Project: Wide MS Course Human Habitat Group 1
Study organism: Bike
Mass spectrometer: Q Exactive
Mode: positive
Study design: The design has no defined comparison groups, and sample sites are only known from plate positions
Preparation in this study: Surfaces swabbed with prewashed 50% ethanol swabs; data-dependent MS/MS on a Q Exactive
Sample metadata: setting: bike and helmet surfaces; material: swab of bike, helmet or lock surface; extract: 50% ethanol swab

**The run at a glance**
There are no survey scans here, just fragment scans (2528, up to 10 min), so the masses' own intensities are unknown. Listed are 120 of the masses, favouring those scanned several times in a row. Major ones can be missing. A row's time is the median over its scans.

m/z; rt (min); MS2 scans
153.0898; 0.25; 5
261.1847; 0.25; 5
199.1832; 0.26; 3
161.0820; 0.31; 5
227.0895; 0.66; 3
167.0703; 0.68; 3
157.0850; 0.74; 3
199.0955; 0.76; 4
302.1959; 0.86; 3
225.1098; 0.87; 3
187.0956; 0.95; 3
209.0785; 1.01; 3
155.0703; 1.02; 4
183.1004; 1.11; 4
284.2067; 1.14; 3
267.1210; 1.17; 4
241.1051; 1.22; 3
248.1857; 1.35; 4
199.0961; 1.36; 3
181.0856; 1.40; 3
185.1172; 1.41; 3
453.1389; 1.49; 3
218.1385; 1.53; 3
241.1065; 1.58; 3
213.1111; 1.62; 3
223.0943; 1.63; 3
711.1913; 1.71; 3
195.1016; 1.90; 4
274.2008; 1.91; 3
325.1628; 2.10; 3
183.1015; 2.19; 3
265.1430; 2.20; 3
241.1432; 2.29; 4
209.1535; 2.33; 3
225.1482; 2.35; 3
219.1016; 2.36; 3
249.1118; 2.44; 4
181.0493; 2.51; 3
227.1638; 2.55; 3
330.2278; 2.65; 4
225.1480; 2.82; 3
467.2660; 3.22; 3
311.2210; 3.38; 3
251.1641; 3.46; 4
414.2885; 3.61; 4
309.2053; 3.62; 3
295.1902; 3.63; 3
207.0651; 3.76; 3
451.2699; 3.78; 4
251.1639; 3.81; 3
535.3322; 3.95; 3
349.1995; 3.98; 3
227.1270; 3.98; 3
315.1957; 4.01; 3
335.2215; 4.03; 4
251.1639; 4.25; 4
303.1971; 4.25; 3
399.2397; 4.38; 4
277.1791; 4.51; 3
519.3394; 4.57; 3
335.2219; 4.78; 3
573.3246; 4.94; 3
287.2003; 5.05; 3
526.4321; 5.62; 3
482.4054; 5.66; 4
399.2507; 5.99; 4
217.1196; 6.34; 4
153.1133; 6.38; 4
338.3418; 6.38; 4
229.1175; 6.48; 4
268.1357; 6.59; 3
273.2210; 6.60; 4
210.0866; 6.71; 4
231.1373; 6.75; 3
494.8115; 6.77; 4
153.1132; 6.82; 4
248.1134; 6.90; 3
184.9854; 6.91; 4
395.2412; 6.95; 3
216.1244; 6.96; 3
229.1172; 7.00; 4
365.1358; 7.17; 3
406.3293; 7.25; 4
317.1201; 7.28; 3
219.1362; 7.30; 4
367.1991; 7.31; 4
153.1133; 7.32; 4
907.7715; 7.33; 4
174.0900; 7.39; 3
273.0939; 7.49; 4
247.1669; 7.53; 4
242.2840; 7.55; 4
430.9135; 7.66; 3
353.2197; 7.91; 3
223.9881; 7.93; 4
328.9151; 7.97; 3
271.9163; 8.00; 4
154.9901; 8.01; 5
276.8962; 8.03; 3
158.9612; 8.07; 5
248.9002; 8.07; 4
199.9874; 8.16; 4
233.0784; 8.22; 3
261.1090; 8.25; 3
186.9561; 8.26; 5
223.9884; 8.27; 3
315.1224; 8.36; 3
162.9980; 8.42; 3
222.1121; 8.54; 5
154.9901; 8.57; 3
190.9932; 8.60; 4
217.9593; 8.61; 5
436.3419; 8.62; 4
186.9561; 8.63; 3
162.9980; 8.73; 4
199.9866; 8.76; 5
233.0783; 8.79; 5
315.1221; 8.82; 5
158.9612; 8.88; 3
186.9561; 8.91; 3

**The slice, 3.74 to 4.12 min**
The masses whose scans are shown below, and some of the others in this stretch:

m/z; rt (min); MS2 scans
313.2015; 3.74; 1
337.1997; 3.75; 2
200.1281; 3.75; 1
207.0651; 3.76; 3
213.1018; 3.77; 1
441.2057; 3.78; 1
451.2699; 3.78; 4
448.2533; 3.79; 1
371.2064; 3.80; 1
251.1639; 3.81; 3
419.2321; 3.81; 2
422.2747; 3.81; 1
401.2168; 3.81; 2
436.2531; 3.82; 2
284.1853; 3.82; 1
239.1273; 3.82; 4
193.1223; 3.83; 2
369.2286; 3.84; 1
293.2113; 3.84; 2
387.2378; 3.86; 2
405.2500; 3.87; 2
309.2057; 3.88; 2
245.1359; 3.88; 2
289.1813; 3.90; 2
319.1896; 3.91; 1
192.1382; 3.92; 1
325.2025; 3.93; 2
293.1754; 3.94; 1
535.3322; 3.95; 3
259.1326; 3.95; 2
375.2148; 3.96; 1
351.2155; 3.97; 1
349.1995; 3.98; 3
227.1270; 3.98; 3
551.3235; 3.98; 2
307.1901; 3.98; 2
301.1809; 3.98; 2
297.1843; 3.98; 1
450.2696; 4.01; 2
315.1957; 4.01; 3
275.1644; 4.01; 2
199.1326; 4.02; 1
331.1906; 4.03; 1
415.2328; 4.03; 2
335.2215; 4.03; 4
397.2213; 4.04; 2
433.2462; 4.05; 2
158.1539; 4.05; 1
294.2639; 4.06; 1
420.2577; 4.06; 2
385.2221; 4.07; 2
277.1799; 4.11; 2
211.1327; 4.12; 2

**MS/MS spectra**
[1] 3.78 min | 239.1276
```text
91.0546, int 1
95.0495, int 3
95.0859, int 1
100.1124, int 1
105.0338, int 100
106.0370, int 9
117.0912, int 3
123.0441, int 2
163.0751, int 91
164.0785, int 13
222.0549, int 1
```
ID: Likely formula C13H18O4 ([M+H]+, ion C13H19O4+).
Peaks: 105.0338: C7H5O+; 163.0751: C10H11O2+ loss of C3H8O2

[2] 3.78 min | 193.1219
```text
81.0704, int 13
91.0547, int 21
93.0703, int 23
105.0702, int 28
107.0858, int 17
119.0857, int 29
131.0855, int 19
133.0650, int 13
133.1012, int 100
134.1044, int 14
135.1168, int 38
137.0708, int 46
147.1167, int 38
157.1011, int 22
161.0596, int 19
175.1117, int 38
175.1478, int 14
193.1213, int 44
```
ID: Ion formula C12H17O2+; adduct and structure open.
Peaks: 81.0704: C6H9+; 91.0547: C7H7+; 93.0703: C7H9+; 105.0702: C8H9+ loss of C4H8O2; 107.0858: C8H11+ loss of C4H6O2; 119.0857: C9H11+ loss of C3H6O2; 131.0855: C10H11+ loss of C2H6O2; 133.0650: C9H9O+ loss of C3H8O; 135.1168: C10H15+ loss of C2H2O2; 147.1167: C11H15+ loss of CH2O2; 157.1011: C12H13+ loss of 2 H2O; 175.1117: C12H15O+ loss of H2O; 193.1213: C12H17O2+ precursor

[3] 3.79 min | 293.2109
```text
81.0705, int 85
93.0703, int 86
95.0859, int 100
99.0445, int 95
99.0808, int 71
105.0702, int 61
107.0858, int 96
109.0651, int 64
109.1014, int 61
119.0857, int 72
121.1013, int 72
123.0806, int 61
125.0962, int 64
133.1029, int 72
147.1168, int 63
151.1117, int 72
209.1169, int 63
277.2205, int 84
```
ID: Ion formula C18H29O3+; adduct and structure open.
Peaks: 81.0705: C6H9+; 93.0703: C7H9+; 95.0859: C7H11+; 99.0445: C5H7O2+; 99.0808: C6H11O+; 105.0702: C8H9+; 107.0858: C8H11+; 109.0651: C7H9O+; 109.1014: C8H13+; 119.0857: C9H11+; 147.1168: C11H15+; 151.1117: C10H15O+; 209.1169: C12H17O3+ loss of C6H12

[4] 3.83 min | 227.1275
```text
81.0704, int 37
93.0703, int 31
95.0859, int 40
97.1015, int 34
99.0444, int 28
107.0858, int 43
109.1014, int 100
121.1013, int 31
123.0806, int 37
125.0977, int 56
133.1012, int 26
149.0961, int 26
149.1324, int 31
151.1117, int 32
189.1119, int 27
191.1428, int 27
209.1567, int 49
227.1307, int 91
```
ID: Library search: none. No formula scored well. Losses from the precursor: C5H8O4 to 95.0859, C6H10O4 to 81.0704. Low-mass fragments fit 151.1117 C10H15O+, 149.1324 C11H17+, 109.1014 C8H13+, 107.0858 C8H11+, 99.0444 C5H7O2+, 97.1015 C7H13+, 95.0859 C7H11+, 93.0703 C7H9+, 81.0704 C6H9+.

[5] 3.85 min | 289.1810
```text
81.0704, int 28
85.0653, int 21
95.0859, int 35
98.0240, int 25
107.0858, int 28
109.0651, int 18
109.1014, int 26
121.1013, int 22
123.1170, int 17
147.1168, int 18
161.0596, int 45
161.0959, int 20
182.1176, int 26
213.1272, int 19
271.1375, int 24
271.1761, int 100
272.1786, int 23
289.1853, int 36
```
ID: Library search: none. No formula scored well. Low-mass fragments fit 147.1168 C11H15+, 123.1170 C9H15+, 109.1014 C8H13+, 109.0651 C7H9O+, 107.0858 C8H11+, 95.0859 C7H11+, 85.0653 C5H9O+, 81.0704 C6H9+.

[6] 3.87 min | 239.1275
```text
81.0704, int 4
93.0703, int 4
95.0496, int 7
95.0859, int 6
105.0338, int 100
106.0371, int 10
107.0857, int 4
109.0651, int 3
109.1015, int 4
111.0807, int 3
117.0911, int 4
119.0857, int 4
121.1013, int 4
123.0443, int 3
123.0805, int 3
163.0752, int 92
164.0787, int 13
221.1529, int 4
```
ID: Likely formula C13H18O4 ([M+H]+, ion C13H19O4+).
Peaks: 81.0704: C6H9+; 95.0496: C6H7O+; 95.0859: C7H11+; 105.0338: C7H5O+; 107.0857: C8H11+; 109.1015: C8H13+; 117.0911: C6H13O2+; 163.0752: C10H11O2+ loss of C3H8O2

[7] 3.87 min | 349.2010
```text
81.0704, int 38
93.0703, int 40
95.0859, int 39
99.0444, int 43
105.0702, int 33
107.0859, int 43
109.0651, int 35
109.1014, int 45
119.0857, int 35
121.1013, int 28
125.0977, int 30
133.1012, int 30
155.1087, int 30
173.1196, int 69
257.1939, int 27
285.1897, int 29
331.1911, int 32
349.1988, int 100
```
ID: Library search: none. No formula scored well. Losses from the precursor: H2O to 331.1911. Low-mass fragments fit 119.0857 C9H11+, 109.1014 C8H13+, 109.0651 C7H9O+, 107.0859 C8H11+, 105.0702 C8H9+, 99.0444 C5H7O2+, 95.0859 C7H11+, 93.0703 C7H9+, 81.0704 C6H9+.

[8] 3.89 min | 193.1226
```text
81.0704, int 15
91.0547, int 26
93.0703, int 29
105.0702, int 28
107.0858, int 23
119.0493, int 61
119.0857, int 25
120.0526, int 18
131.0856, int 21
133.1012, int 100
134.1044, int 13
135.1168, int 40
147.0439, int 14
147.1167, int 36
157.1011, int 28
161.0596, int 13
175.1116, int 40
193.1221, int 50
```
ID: Ion formula C12H17O2+; adduct and structure open.
Peaks: 81.0704: C6H9+; 91.0547: C7H7+; 93.0703: C7H9+; 105.0702: C8H9+ loss of C4H8O2; 107.0858: C8H11+ loss of C4H6O2; 119.0493: C8H7O+ loss of C4H10O; 119.0857: C9H11+ loss of C3H6O2; 131.0856: C10H11+ loss of C2H6O2; 135.1168: C10H15+ loss of C2H2O2; 147.1167: C11H15+ loss of CH2O2; 157.1011: C12H13+ loss of 2 H2O; 175.1116: C12H15O+ loss of H2O; 193.1221: C12H17O2+ precursor

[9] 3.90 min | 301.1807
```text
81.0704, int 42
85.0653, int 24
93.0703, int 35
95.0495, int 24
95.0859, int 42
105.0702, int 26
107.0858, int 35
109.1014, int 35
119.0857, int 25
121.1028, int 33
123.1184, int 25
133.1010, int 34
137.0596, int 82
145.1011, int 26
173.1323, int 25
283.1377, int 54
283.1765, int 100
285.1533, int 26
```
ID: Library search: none. No formula scored well. Low-mass fragments fit 173.1323 C13H17+, 145.1011 C11H13+, 119.0857 C9H11+, 109.1014 C8H13+, 107.0858 C8H11+, 105.0702 C8H9+, 95.0859 C7H11+, 95.0495 C6H7O+, 93.0703 C7H9+, 85.0653 C5H9O+, 81.0704 C6H9+.

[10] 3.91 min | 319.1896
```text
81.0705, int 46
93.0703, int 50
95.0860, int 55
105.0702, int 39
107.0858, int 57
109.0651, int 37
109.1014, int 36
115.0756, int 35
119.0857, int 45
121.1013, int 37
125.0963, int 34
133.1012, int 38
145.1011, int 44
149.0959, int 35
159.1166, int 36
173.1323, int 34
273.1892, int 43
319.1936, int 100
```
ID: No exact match. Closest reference: FA 18:4;O ([M+H-H2O]+ 275.2006), shifted by +43.9898 (+CO2). Ion formula C19H27O4+. The scaffold is a hypothesis.
Peaks: 81.0705: C6H9+; 93.0703: C7H9+; 95.0860: C7H11+; 105.0702: C8H9+; 107.0858: C8H11+; 109.0651: C7H9O+; 109.1014: C8H13+; 119.0857: C9H11+; 145.1011: C11H13+; 159.1166: C12H15+; 173.1323: C13H17+; 319.1936: C19H27O4+ precursor

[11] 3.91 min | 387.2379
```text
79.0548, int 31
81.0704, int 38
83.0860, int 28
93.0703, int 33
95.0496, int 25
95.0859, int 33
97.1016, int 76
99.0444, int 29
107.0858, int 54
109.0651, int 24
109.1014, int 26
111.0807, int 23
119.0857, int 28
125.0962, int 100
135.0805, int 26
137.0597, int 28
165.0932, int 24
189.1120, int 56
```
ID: Ion formula probably C20H35O7+.
Peaks: 79.0548: C6H7+; 81.0704: C6H9+; 83.0860: C6H11+; 93.0703: C7H9+; 95.0496: C6H7O+; 95.0859: C7H11+; 97.1016: C7H13+; 99.0444: C5H7O2+; 107.0858: C8H11+; 109.0651: C7H9O+; 109.1014: C8H13+; 111.0807: C7H11O+; 119.0857: C9H11+; 137.0597: C8H9O2+; 189.1120: C9H17O4+

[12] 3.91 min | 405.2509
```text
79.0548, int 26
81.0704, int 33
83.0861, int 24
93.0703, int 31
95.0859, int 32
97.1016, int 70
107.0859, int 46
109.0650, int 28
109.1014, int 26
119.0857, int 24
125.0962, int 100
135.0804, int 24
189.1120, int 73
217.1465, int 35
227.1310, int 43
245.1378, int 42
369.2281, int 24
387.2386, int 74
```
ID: Tentatively DEET, CCN(CC)C(=O)c1cccc(C)c1 or a related isomer (C12H17NO, [2M+Na]+). Another ion of the same compound would help confirm this.
Peaks: 79.0548: C6H7+; 81.0704: C6H9+; 83.0861: C6H11+; 93.0703: C7H9+; 95.0859: C7H11+; 97.1016: C7H13+; 107.0859: C8H11+; 109.0650: C7H9O+; 109.1014: C8H13+; 119.0857: C9H11+; 217.1465: C14H19NO+•; 227.1310: C15H17NO+•

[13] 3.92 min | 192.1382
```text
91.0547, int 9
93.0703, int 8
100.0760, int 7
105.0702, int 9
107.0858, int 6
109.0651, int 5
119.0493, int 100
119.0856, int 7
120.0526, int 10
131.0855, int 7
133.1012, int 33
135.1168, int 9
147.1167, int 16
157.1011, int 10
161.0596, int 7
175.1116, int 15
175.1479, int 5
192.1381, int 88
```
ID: Ion formula C12H18NO+; adduct and structure open.
Peaks: 91.0547: C7H7+; 93.0703: C7H9+ loss of C5H9NO; 100.0760: C5H10NO+ loss of C7H8; 105.0702: C8H9+ loss of C4H9NO; 107.0858: C8H11+ loss of C4H7NO; 109.0651: C7H9O+ loss of C5H9N; 119.0493: C8H7O+ loss of C4H11N; 119.0856: C9H11+ loss of C3H7NO; 131.0855: C10H11+ loss of C2H7NO; 135.1168: C10H15+ loss of C2H3NO; 147.1167: C11H15+ loss of CH3NO; 157.1011: C12H13+ loss of H2O + NH3; 175.1116: C12H15O+ loss of NH3; 192.1381: C12H18NO+ precursor

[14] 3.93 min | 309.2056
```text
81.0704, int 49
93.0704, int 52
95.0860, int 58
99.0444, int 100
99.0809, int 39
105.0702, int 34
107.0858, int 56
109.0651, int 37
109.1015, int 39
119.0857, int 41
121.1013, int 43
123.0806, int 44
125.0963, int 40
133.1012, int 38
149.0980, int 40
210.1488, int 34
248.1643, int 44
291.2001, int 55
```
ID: Ion formula C18H29O4+; adduct and structure open.
Peaks: 81.0704: C6H9+; 93.0704: C7H9+; 95.0860: C7H11+; 99.0444: C5H7O2+; 99.0809: C6H11O+; 105.0702: C8H9+; 107.0858: C8H11+; 109.0651: C7H9O+; 109.1015: C8H13+; 119.0857: C9H11+

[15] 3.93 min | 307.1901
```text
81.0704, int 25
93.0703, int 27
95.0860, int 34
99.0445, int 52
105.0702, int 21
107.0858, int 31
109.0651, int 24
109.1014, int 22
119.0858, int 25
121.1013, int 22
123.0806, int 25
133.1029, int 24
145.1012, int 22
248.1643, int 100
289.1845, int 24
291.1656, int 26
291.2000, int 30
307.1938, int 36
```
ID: Ion formula probably C18H27O4+.
Peaks: 81.0704: C6H9+; 93.0703: C7H9+; 95.0860: C7H11+; 99.0445: C5H7O2+; 105.0702: C8H9+; 107.0858: C8H11+; 109.0651: C7H9O+; 109.1014: C8H13+; 119.0858: C9H11+; 145.1012: C11H13+; 307.1938: C18H27O4+ precursor

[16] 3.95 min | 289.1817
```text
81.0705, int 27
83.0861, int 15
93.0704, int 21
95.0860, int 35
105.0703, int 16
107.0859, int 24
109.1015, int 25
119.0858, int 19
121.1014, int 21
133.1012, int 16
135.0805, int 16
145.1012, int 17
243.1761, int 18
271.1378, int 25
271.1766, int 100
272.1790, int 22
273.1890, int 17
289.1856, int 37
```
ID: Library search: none. No formula scored well. Losses from the precursor: CH2O2 to 243.1761. Low-mass fragments fit 145.1012 C11H13+, 119.0858 C9H11+, 109.1015 C8H13+, 107.0859 C8H11+, 105.0703 C8H9+, 95.0860 C7H11+, 93.0704 C7H9+, 83.0861 C6H11+, 81.0705 C6H9+.

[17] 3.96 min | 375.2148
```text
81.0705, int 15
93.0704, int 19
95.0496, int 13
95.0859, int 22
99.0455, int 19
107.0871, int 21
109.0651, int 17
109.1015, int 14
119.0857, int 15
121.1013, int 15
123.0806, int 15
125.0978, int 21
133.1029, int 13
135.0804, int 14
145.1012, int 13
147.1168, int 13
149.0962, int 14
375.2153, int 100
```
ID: Ion formula probably C20H32NaO5+.
Peaks: 81.0705: C6H9+; 93.0704: C7H9+; 95.0496: C6H7O+; 95.0859: C7H11+; 109.0651: C7H9O+; 109.1015: C8H13+; 119.0857: C9H11+; 145.1012: C11H13+; 147.1168: C11H15+; 375.2153: C20H32NaO5+ precursor

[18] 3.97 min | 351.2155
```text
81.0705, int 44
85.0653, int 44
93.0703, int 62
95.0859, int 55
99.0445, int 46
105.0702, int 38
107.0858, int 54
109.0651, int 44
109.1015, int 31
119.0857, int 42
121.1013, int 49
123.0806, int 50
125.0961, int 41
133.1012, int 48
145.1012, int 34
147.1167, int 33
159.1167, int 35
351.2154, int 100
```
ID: Ion formula probably C20H31O5+.
Peaks: 81.0705: C6H9+; 85.0653: C5H9O+; 93.0703: C7H9+; 95.0859: C7H11+; 99.0445: C5H7O2+; 105.0702: C8H9+; 107.0858: C8H11+; 109.0651: C7H9O+; 109.1015: C8H13+; 119.0857: C9H11+; 145.1012: C11H13+; 147.1167: C11H15+; 159.1167: C12H15+; 351.2154: C20H31O5+ precursor

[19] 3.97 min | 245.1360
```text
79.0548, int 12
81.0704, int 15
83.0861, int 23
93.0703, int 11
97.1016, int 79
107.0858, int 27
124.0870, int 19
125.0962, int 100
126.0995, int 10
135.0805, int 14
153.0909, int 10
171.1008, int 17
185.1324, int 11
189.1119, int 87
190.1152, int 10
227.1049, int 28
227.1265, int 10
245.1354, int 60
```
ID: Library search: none. Tentative formulas, best first: C10H22NaO5+ 0.29. Losses from the precursor: H2O to 227.1265. Low-mass fragments fit 124.0870 C6H10N3+, 107.0858 C8H11+, 93.0703 C7H9+, 83.0861 C6H11+, 81.0704 C6H9+, 79.0548 C6H7+.

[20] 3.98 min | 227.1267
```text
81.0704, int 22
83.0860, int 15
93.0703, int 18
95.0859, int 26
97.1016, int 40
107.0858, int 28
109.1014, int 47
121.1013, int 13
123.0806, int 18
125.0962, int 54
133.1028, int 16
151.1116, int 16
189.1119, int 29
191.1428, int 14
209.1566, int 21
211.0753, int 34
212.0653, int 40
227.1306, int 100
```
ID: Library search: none. No formula scored well. Low-mass fragments fit 151.1116 C10H15O+, 109.1014 C8H13+, 107.0858 C8H11+, 97.1016 C7H13+, 95.0859 C7H11+, 93.0703 C7H9+, 83.0860 C6H11+, 81.0704 C6H9+.

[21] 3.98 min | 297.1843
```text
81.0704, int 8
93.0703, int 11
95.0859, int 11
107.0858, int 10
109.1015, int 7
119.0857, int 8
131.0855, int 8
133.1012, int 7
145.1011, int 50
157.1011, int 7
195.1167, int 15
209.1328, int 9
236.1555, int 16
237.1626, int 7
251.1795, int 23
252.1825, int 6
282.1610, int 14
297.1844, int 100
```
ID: Ion formula C20H25O2+; adduct and structure open.
Peaks: 81.0704: C6H9+; 93.0703: C7H9+; 95.0859: C7H11+; 107.0858: C8H11+; 109.1015: C8H13+; 119.0857: C9H11+; 131.0855: C10H11+; 145.1011: C11H13+; 157.1011: C12H13+; 195.1167: C15H15+; 209.1328: C16H17+ loss of C4H8O2; 236.1555: C18H20+•; 251.1795: C19H23+ loss of CH2O2; 282.1610: C19H22O2+•; 297.1844: C20H25O2+ precursor

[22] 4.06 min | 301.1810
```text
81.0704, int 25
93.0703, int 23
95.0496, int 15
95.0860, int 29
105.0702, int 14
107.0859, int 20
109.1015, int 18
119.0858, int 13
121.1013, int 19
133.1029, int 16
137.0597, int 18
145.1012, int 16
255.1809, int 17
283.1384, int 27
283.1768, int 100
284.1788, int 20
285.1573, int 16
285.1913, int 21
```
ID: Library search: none. No formula scored well. Low-mass fragments fit 145.1012 C11H13+, 119.0858 C9H11+, 109.1015 C8H13+, 107.0859 C8H11+, 105.0702 C8H9+, 95.0860 C7H11+, 95.0496 C6H7O+, 93.0703 C7H9+, 81.0704 C6H9+.

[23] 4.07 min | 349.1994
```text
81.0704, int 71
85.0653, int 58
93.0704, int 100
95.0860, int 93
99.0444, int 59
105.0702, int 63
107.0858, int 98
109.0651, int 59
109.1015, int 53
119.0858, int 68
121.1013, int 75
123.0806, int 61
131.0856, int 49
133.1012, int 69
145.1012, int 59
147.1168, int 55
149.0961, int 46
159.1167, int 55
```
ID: Ion formula probably C20H29O5+. A better scan would help confirm this.
Peaks: 81.0704: C6H9+; 85.0653: C5H9O+; 93.0704: C7H9+; 95.0860: C7H11+; 99.0444: C5H7O2+; 105.0702: C8H9+; 107.0858: C8H11+; 109.0651: C7H9O+; 109.1015: C8H13+; 119.0858: C9H11+; 131.0856: C10H11+; 145.1012: C11H13+; 147.1168: C11H15+; 159.1167: C12H15+

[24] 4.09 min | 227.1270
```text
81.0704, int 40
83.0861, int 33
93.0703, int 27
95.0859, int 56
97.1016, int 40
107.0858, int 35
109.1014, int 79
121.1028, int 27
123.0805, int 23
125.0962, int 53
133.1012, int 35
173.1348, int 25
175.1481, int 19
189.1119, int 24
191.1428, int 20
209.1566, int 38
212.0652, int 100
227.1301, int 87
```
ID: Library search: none. No formula scored well. Losses from the precursor: C5H8O4 to 95.0859, C6H10O4 to 81.0704. Low-mass fragments fit 109.1014 C8H13+, 107.0858 C8H11+, 97.1016 C7H13+, 95.0859 C7H11+, 93.0703 C7H9+, 83.0861 C6H11+, 81.0704 C6H9+.

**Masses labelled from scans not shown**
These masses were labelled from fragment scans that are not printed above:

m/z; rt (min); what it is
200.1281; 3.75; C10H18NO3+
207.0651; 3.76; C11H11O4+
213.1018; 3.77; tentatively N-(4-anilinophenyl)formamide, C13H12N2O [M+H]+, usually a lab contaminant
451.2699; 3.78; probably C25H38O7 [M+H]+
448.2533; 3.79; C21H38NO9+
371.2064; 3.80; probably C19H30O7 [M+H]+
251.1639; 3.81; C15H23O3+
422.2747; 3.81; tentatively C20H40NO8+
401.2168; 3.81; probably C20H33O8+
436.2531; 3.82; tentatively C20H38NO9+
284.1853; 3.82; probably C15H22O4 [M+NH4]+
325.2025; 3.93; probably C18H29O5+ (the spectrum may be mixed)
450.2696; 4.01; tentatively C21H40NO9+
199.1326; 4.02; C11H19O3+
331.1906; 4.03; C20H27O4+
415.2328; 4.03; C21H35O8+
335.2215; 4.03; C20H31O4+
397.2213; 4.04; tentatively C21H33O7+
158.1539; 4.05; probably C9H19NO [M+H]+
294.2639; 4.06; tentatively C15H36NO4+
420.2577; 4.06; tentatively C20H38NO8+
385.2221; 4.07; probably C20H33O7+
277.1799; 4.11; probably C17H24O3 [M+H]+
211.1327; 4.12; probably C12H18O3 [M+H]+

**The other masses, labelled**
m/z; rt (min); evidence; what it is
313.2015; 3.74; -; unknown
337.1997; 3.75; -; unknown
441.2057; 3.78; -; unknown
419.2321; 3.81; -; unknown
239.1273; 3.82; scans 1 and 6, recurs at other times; probably C13H18O4 [M+H]+ (perhaps background, or a peak's tail)
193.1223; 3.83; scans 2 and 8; C12H17O2+
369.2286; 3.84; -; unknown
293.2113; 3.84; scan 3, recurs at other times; C18H29O3+ (perhaps background, or a peak's tail)
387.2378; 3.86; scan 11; tentatively C20H35O7+
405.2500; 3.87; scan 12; tentatively DEET or an isomer, C12H17NO [2M+Na]+
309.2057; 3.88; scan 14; C18H29O4+
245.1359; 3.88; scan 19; unknown
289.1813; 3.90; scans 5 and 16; unknown
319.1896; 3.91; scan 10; C19H27O4+
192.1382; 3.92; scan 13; C12H18NO+
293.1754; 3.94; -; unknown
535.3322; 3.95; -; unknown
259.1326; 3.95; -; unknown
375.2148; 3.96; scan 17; tentatively C20H32NaO5+
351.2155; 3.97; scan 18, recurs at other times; tentatively C20H31O5+ (perhaps background, or a peak's tail)
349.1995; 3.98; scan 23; tentatively C20H29O5+
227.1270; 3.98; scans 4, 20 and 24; unknown
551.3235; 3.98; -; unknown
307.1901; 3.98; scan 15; tentatively C18H27O4+
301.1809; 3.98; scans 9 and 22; unknown
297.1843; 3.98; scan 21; C20H25O2+
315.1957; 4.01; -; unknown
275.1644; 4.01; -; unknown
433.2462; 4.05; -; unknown